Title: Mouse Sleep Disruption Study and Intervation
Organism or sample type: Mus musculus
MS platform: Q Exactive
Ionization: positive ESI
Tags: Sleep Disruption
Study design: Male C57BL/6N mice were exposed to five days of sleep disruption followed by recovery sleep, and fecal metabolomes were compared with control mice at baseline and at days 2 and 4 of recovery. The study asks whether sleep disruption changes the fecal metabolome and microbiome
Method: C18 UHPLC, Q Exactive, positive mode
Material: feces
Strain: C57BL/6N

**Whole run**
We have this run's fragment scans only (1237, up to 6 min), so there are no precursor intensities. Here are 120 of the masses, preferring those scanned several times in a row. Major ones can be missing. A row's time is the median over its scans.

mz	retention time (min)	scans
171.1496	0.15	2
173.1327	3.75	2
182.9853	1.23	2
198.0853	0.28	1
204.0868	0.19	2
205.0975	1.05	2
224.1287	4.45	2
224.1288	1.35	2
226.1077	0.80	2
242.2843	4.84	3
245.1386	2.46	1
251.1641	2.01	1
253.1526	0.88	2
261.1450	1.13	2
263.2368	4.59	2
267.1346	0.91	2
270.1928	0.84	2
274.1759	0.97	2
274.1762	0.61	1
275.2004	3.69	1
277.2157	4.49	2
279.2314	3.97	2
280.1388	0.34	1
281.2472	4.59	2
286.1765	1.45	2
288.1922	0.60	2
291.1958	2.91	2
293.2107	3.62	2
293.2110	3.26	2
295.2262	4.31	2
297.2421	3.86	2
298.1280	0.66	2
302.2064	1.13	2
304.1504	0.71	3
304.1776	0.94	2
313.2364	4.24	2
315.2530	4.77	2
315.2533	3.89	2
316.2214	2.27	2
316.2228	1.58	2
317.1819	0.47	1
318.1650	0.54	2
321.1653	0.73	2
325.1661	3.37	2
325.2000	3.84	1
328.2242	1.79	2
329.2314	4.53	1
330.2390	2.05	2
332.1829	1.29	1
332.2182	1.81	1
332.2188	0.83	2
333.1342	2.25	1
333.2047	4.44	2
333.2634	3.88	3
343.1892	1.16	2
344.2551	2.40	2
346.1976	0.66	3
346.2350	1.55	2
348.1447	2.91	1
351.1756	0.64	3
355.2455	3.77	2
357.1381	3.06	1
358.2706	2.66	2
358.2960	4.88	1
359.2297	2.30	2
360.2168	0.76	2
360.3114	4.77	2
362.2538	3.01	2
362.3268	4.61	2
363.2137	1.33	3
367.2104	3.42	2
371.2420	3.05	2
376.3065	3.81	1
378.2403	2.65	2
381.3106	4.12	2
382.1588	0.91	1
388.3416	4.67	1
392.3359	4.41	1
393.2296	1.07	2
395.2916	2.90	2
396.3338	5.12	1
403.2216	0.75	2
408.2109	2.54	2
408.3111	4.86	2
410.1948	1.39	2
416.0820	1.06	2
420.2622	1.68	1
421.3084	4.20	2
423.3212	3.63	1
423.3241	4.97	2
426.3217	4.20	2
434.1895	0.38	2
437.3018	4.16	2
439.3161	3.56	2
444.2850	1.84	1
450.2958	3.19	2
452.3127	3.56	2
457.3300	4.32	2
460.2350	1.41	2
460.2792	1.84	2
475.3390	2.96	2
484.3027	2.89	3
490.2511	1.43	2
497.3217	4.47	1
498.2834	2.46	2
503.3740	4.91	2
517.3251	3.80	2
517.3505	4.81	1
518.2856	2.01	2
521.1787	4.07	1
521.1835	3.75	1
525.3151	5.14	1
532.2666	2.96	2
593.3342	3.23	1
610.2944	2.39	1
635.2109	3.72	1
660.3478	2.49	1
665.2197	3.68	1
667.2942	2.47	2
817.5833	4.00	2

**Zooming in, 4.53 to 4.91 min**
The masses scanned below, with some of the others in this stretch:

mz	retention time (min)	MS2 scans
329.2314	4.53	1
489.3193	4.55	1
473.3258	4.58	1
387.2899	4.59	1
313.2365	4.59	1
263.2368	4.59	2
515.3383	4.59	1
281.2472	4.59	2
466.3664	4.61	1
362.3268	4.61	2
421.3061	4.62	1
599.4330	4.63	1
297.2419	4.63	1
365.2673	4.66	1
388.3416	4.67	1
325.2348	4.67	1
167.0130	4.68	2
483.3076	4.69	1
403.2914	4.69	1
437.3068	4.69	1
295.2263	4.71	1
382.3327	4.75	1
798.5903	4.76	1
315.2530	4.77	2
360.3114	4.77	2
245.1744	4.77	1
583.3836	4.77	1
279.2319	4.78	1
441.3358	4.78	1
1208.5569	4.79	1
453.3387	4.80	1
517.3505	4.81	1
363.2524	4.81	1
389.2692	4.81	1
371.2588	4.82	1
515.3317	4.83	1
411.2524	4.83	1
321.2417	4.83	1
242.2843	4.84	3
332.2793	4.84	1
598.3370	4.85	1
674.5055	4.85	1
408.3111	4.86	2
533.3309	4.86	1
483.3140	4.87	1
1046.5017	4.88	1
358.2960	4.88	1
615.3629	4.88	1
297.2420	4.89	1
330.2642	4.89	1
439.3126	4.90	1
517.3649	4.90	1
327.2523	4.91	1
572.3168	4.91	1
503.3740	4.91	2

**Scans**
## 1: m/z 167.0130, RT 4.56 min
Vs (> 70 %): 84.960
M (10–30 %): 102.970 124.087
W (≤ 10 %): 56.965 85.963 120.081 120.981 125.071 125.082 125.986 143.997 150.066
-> Reads as calcium adduct ion (CaC5H7N2O2+).

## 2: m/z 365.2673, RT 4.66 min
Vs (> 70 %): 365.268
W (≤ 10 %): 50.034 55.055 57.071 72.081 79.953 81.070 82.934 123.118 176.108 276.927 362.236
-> Best ion formula, uncertain: C22H37O4+. This scan alone may not settle the call.

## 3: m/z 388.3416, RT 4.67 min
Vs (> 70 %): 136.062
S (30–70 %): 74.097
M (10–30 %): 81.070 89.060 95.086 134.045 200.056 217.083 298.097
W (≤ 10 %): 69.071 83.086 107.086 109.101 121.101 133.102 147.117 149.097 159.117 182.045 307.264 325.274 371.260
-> Best ion formula, uncertain: C22H46NO4+. This scan alone may not settle the call.

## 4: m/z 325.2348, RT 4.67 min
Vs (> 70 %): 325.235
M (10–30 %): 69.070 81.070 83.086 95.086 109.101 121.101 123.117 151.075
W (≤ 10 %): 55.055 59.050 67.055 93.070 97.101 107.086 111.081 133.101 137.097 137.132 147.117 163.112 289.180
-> Best ion formula, uncertain: C17H34NaO4+.
Peak assignments:
- 55.055 = C4H7+
- 59.050 = C3H7O+
- 67.055 = C5H7+
- 69.070 = C5H9+
- 81.070 = C6H9+
- 83.086 = C6H11+
- 93.070 = C7H9+
- 95.086 = C7H11+
- 97.101 = C7H13+
- 107.086 = C8H11+
- 109.101 = C8H13+
- 111.081 = C7H11O+
- 121.101 = C9H13+
- 123.117 = C9H15+
- 133.101 = C10H13+
- 137.097 = C9H13O+
- 137.132 = C10H17+
- 147.117 = C11H15+
- 163.112 = C11H15O+
- 325.235 = C17H34NaO4+ precursor

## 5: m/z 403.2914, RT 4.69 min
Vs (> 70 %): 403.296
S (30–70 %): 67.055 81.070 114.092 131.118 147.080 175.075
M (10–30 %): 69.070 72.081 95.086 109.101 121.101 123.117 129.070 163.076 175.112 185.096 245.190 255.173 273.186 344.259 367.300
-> Candidate ion formulas, none certain: C19H39N4O5+ 0.21. By mass alone: 129.070 C10H9+, 123.117 C9H15+, 121.101 C9H13+, 109.101 C8H13+, 95.086 C7H11+, 81.070 C6H9+, 72.081 C4H10N+, 69.070 C5H9+, 67.055 C5H7+.

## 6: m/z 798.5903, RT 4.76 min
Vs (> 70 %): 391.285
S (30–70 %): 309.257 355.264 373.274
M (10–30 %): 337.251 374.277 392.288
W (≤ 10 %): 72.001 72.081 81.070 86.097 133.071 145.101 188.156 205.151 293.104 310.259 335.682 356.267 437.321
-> [2M+NH4]+ of C24H38O4; probably 12-Ketolithocholic acid, CC(CCC(=O)O)C1CCC2C3CCC4CC(O)CCC4(C)C3CC(=O)C12C or a near isomer. Another ion of the same compound would help confirm this.
Peak assignments:
- 145.101 = C11H13+
- 309.257 = C23H33+
- 355.264 = C24H35O2+
- 373.274 = C24H37O3+
- 391.285 = C24H39O4+

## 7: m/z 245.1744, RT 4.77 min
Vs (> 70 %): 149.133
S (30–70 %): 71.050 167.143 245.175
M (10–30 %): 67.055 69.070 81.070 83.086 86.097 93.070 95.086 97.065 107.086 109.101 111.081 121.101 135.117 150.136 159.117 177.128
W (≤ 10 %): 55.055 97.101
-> By mass alone: 109.101 C8H13+, 97.101 C7H13+, 97.065 C6H9O+, 95.086 C7H11+, 86.097 C5H12N+, 83.086 C6H11+, 81.070 C6H9+, 71.050 C4H7O+, 69.070 C5H9+, 67.055 C5H7+, 55.055 C4H7+.

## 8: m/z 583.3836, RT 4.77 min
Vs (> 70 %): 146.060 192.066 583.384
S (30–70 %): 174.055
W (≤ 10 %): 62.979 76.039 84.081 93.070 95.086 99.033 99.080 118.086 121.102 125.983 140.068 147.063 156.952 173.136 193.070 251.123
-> Ion formula C30H56NaO9+; adduct and structure open. Another ion of the same compound would help confirm this. Some main peaks are unassigned, so the spectrum may be mixed.

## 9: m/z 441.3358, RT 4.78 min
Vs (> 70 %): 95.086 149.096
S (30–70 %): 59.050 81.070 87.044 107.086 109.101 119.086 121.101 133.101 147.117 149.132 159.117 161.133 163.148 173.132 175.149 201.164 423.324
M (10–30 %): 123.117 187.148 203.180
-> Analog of Enoxolone (CC1(C(=O)O)CCC2(C)CCC3(C)C(=C2C1)CC(=O)C1C2(C)CCC(O)C(C)(C)C2CCC13C); mass difference -30.0106, -CH2O. Likely C29H44O3, observed as [M+H]+. The scaffold is a hypothesis.
Peak assignments:
- 81.070 = C6H9+
- 95.086 = C7H11+
- 107.086 = C8H11+
- 109.101 = C8H13+
- 119.086 = C9H11+
- 121.101 = C9H13+
- 123.117 = C9H15+
- 133.101 = C10H13+
- 147.117 = C11H15+
- 149.096 = C10H13O+
- 149.132 = C11H17+
- 159.117 = C12H15+
- 161.133 = C12H17+
- 163.148 = C12H19+
- 173.132 = C13H17+
- 175.149 = C13H19+
- 187.148 = C14H19+

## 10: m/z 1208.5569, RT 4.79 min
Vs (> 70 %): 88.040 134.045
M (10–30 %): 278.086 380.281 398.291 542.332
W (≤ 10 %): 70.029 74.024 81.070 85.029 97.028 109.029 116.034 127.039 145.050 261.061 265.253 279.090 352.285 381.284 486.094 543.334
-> By mass alone: 116.034 C4H6NO3+, 88.040 C3H6NO2+, 85.029 C4H5O2+.

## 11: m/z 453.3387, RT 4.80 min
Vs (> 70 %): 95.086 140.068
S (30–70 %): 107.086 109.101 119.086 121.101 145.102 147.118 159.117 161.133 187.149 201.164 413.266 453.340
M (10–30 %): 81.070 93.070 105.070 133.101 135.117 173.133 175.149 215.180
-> Best ion formula, uncertain: C30H45O3+. This scan alone may not settle the call.
Peak assignments:
- 81.070 = C6H9+
- 93.070 = C7H9+
- 95.086 = C7H11+
- 105.070 = C8H9+
- 107.086 = C8H11+
- 109.101 = C8H13+
- 119.086 = C9H11+
- 121.101 = C9H13+
- 133.101 = C10H13+
- 135.117 = C10H15+
- 145.102 = C11H13+
- 147.118 = C11H15+
- 159.117 = C12H15+
- 161.133 = C12H17+
- 173.133 = C13H17+
- 175.149 = C13H19+
- 187.149 = C14H19+
- 201.164 = C15H21+
- 215.180 = C16H23+
- 453.340 = C30H45O3+ precursor

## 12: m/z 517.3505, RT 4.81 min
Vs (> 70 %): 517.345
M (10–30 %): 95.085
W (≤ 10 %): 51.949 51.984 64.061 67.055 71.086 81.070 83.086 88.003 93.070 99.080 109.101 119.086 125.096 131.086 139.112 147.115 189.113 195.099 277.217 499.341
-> Candidate ion formulas, none certain: C29H50NaO6+ 0.65. Top candidate: [M+Na]+ of C29H50O6. Assuming C29H50NaO6+: peaks explained: 499.341 C29H48NaO5+, 277.217 C18H29O2+, 195.099 C9H16NaO3+, 189.113 C9H17O4+, 139.112 C9H15O+, 131.086 C10H11+, 125.096 C8H13O+, 119.086 C9H11+, 109.101 C8H13+, 99.080 C6H11O+, 95.085 C7H11+, 93.070 C7H9+, 83.086 C6H11+, 81.070 C6H9+, 71.086 C5H11+, 67.055 C5H7+. Mass differences fit H2O to 499.341.

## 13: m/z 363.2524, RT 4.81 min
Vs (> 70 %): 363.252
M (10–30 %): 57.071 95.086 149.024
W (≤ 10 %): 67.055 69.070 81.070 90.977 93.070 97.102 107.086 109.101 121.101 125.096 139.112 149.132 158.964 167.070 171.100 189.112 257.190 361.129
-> Best ion formula, uncertain: C22H35O4+. This scan alone may not settle the call.
Peak assignments:
- 57.071 = C4H9+
- 67.055 = C5H7+
- 69.070 = C5H9+
- 81.070 = C6H9+
- 93.070 = C7H9+
- 95.086 = C7H11+
- 97.102 = C7H13+
- 107.086 = C8H11+
- 109.101 = C8H13+
- 121.101 = C9H13+
- 125.096 = C8H13O+
- 139.112 = C9H15O+
- 149.024 = C8H5O3+
- 149.132 = C11H17+
- 167.070 = C9H11O3+
- 189.112 = C9H17O4+
- 257.190 = C18H25O+
- 363.252 = C22H35O4+ precursor

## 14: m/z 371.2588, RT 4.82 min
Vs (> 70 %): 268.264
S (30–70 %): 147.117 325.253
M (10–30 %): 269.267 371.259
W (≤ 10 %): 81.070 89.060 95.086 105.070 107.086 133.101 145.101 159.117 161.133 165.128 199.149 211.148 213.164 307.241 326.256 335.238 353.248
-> Ion formula C24H35O3+; adduct and structure open. Some main peaks are unassigned, so the spectrum may be mixed.

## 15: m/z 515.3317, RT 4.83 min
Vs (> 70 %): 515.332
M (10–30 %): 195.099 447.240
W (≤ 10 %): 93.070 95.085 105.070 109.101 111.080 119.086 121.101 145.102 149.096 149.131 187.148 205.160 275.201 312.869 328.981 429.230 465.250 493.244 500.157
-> By mass alone: 145.102 C11H13+, 121.101 C9H13+, 119.086 C9H11+, 109.101 C8H13+, 105.070 C8H9+, 95.085 C7H11+, 93.070 C7H9+.

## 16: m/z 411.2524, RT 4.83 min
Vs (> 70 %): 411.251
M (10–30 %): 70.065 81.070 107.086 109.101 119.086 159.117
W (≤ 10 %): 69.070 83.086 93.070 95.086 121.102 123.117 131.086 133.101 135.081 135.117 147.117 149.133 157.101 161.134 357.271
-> By mass alone: 161.134 C12H17+, 159.117 C12H15+, 157.101 C12H13+, 149.133 C11H17+, 147.117 C11H15+, 135.117 C10H15+, 135.081 C9H11O+, 133.101 C10H13+, 131.086 C10H11+, 123.117 C9H15+, 121.102 C9H13+, 119.086 C9H11+, 109.101 C8H13+, 107.086 C8H11+, 95.086 C7H11+, 93.070 C7H9+, 83.086 C6H11+, 81.070 C6H9+, 70.065 C4H8N+, 69.070 C5H9+. Possible markers: 70.065 (proline immonium).

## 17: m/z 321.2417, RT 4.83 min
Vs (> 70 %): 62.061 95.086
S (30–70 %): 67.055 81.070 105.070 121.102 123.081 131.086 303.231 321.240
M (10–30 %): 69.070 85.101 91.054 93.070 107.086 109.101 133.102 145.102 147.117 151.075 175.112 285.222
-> Ion formula C20H33O3+; adduct and structure open.
Peak assignments:
- 67.055 = C5H7+
- 69.070 = C5H9+
- 81.070 = C6H9+
- 85.101 = C6H13+
- 91.054 = C7H7+
- 93.070 = C7H9+
- 95.086 = C7H11+
- 105.070 = C8H9+
- 107.086 = C8H11+
- 109.101 = C8H13+
- 121.102 = C9H13+
- 123.081 = C8H11O+
- 131.086 = C10H11+
- 133.102 = C10H13+
- 145.102 = C11H13+
- 147.117 = C11H15+
- 151.075 = C9H11O2+
- 175.112 = C12H15O+
- 285.222 = C20H29O+ loss of 2 H2O
- 303.231 = C20H31O2+ loss of H2O
- 321.240 = C20H33O3+ precursor

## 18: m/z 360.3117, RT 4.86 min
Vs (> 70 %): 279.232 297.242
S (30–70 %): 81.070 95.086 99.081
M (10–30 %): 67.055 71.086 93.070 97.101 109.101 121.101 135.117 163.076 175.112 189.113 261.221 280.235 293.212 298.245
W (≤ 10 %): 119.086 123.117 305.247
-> Ion C20H42NO4+, likely [M+NH4]+ of C20H38O4; structure open.
Peak assignments:
- 67.055 = C5H7+
- 71.086 = C5H11+
- 81.070 = C6H9+
- 93.070 = C7H9+
- 95.086 = C7H11+
- 97.101 = C7H13+
- 99.081 = C6H11O+
- 109.101 = C8H13+
- 119.086 = C9H11+
- 121.101 = C9H13+
- 123.117 = C9H15+
- 135.117 = C10H15+
- 175.112 = C12H15O+
- 189.113 = C9H17O4+
- 261.221 = C18H29O+
- 279.232 = C18H31O2+
- 297.242 = C18H33O3+

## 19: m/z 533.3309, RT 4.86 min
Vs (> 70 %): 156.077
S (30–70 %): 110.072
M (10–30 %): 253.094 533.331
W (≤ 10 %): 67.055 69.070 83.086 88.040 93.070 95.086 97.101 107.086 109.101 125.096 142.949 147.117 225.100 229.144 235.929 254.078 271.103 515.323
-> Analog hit: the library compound | CC(CCC(=O)NCC(=O)O)C1CCC2C3C(O)CC4CC(NC(Cc5cnc[nH]5)C(=O)O)CCC4(C)C3CCC12C | [M+H]+ | delta -54.0470 | -C4H6. That gives C28H44N4O6 ([M+H]+). The link is tentative.
Peak assignments:
- 67.055 = C5H7+
- 93.070 = C7H9+
- 95.086 = C7H11+
- 107.086 = C8H11+
- 109.101 = C8H13+
- 110.072 = C5H8N3+
- 147.117 = C11H15+
- 156.077 = C6H10N3O2+
- 515.323 = C28H43N4O5+ loss of H2O
- 533.331 = C28H45N4O6+ precursor

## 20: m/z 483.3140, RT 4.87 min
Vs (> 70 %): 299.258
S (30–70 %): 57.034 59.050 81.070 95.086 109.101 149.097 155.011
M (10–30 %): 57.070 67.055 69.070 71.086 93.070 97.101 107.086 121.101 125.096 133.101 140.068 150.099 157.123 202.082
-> By mass alone: 157.123 C9H17O2+, 149.097 C10H13O+, 133.101 C10H13+, 121.101 C9H13+, 109.101 C8H13+, 107.086 C8H11+, 97.101 C7H13+, 95.086 C7H11+, 93.070 C7H9+, 81.070 C6H9+, 71.086 C5H11+, 69.070 C5H9+, 67.055 C5H7+, 59.050 C3H7O+, 57.070 C4H9+, 57.034 C3H5O+.

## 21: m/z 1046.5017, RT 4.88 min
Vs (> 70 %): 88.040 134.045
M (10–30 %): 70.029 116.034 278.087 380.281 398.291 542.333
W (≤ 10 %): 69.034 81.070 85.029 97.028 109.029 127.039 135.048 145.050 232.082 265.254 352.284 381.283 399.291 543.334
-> By mass alone: 116.034 C4H6NO3+, 88.040 C3H6NO2+, 85.029 C4H5O2+, 70.029 C3H4NO+.

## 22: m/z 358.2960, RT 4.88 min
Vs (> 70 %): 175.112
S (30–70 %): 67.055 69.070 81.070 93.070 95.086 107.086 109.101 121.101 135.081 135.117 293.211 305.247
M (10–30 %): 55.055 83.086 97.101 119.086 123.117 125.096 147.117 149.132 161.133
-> Ion C20H40NO4+, likely [M+NH4]+ of C20H36O4; structure open.
Peak assignments:
- 55.055 = C4H7+
- 67.055 = C5H7+
- 69.070 = C5H9+
- 81.070 = C6H9+
- 83.086 = C6H11+
- 93.070 = C7H9+
- 95.086 = C7H11+
- 97.101 = C7H13+
- 107.086 = C8H11+
- 109.101 = C8H13+
- 119.086 = C9H11+
- 121.101 = C9H13+
- 123.117 = C9H15+
- 125.096 = C8H13O+
- 135.081 = C9H11O+
- 135.117 = C10H15+
- 147.117 = C11H15+
- 149.132 = C11H17+
- 161.133 = C12H17+
- 175.112 = C12H15O+
- 305.247 = C20H33O2+ loss of 2 H2O + NH3

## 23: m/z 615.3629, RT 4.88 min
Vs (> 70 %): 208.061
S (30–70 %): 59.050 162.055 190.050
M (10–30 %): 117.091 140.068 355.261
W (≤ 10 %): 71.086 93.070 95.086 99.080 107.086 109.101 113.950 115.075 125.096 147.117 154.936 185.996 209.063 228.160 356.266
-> Best ion formula, uncertain: C34H51N2O8+.
Peak assignments:
- 59.050 = C3H7O+
- 71.086 = C5H11+
- 95.086 = C7H11+
- 99.080 = C6H11O+
- 107.086 = C8H11+
- 115.075 = C6H11O2+
- 117.091 = C6H13O2+
- 162.055 = C9H8NO2+
- 190.050 = C10H8NO3+
- 208.061 = C10H10NO4+
- 355.261 = C19H35N2O4+

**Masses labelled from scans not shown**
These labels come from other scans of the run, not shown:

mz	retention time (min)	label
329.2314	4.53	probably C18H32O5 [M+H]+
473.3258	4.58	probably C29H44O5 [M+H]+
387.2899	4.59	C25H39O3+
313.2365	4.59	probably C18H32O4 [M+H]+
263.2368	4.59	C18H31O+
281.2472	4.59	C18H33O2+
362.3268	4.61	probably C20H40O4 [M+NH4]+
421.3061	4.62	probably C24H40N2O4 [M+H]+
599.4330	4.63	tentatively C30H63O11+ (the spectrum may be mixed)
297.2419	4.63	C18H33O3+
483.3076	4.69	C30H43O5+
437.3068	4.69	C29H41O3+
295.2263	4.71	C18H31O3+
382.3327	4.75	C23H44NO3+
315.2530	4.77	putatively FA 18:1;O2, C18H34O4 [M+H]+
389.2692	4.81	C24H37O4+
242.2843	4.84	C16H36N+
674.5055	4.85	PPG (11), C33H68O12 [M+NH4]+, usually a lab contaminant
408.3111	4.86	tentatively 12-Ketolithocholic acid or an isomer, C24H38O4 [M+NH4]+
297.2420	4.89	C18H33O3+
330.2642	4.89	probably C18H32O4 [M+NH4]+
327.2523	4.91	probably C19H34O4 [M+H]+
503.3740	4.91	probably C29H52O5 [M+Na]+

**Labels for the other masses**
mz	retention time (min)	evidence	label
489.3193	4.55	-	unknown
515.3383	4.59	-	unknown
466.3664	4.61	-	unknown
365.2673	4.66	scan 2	tentatively C22H37O4+
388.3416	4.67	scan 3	tentatively C22H46NO4+
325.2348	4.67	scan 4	tentatively C17H34NaO4+
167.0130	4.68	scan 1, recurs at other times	probably a calcium adduct ion (perhaps background, or a peak's tail)
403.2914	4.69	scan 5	unknown
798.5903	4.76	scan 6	likely 12-Ketolithocholic acid or an isomer, C24H38O4 [2M+NH4]+
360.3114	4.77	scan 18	probably C20H38O4 [M+NH4]+
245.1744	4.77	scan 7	unknown
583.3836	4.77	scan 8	probably C30H56NaO9+ (the spectrum may be mixed)
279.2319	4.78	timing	probably [M+H-2H2O]+ of the molecule that gives 315.2530 (putatively FA 18:1;O2)
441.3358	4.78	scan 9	probably C29H44O3 [M+H]+
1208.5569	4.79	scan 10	unknown
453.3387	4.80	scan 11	tentatively C30H45O3+
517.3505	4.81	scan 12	unknown
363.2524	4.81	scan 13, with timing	tentatively C22H35O4+, though it may just be [M+Na]+ of the molecule that gives 358.2960 (C20H36O4)
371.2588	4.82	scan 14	probably C24H35O3+ (the spectrum may be mixed)
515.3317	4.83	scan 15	unknown
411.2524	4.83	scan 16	unknown
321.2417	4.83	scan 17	C20H33O3+
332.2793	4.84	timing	probably [M+NH4]+ of the molecule that gives 315.2530 (putatively FA 18:1;O2)
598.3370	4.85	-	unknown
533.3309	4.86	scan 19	probably C28H44N4O6 [M+H]+
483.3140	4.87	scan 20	unknown
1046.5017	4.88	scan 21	unknown
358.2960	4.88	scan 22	probably C20H36O4 [M+NH4]+
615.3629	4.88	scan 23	tentatively C34H51N2O8+
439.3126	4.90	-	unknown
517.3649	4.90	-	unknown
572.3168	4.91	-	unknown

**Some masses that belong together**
- At 4.77 min, 3 masses probably come from one molecule, putatively FA 18:1;O2 (C18H34O4): 315.2530 [M+H]+, 332.2793 [M+NH4]+ and 279.2319 [M+H-2H2O]+.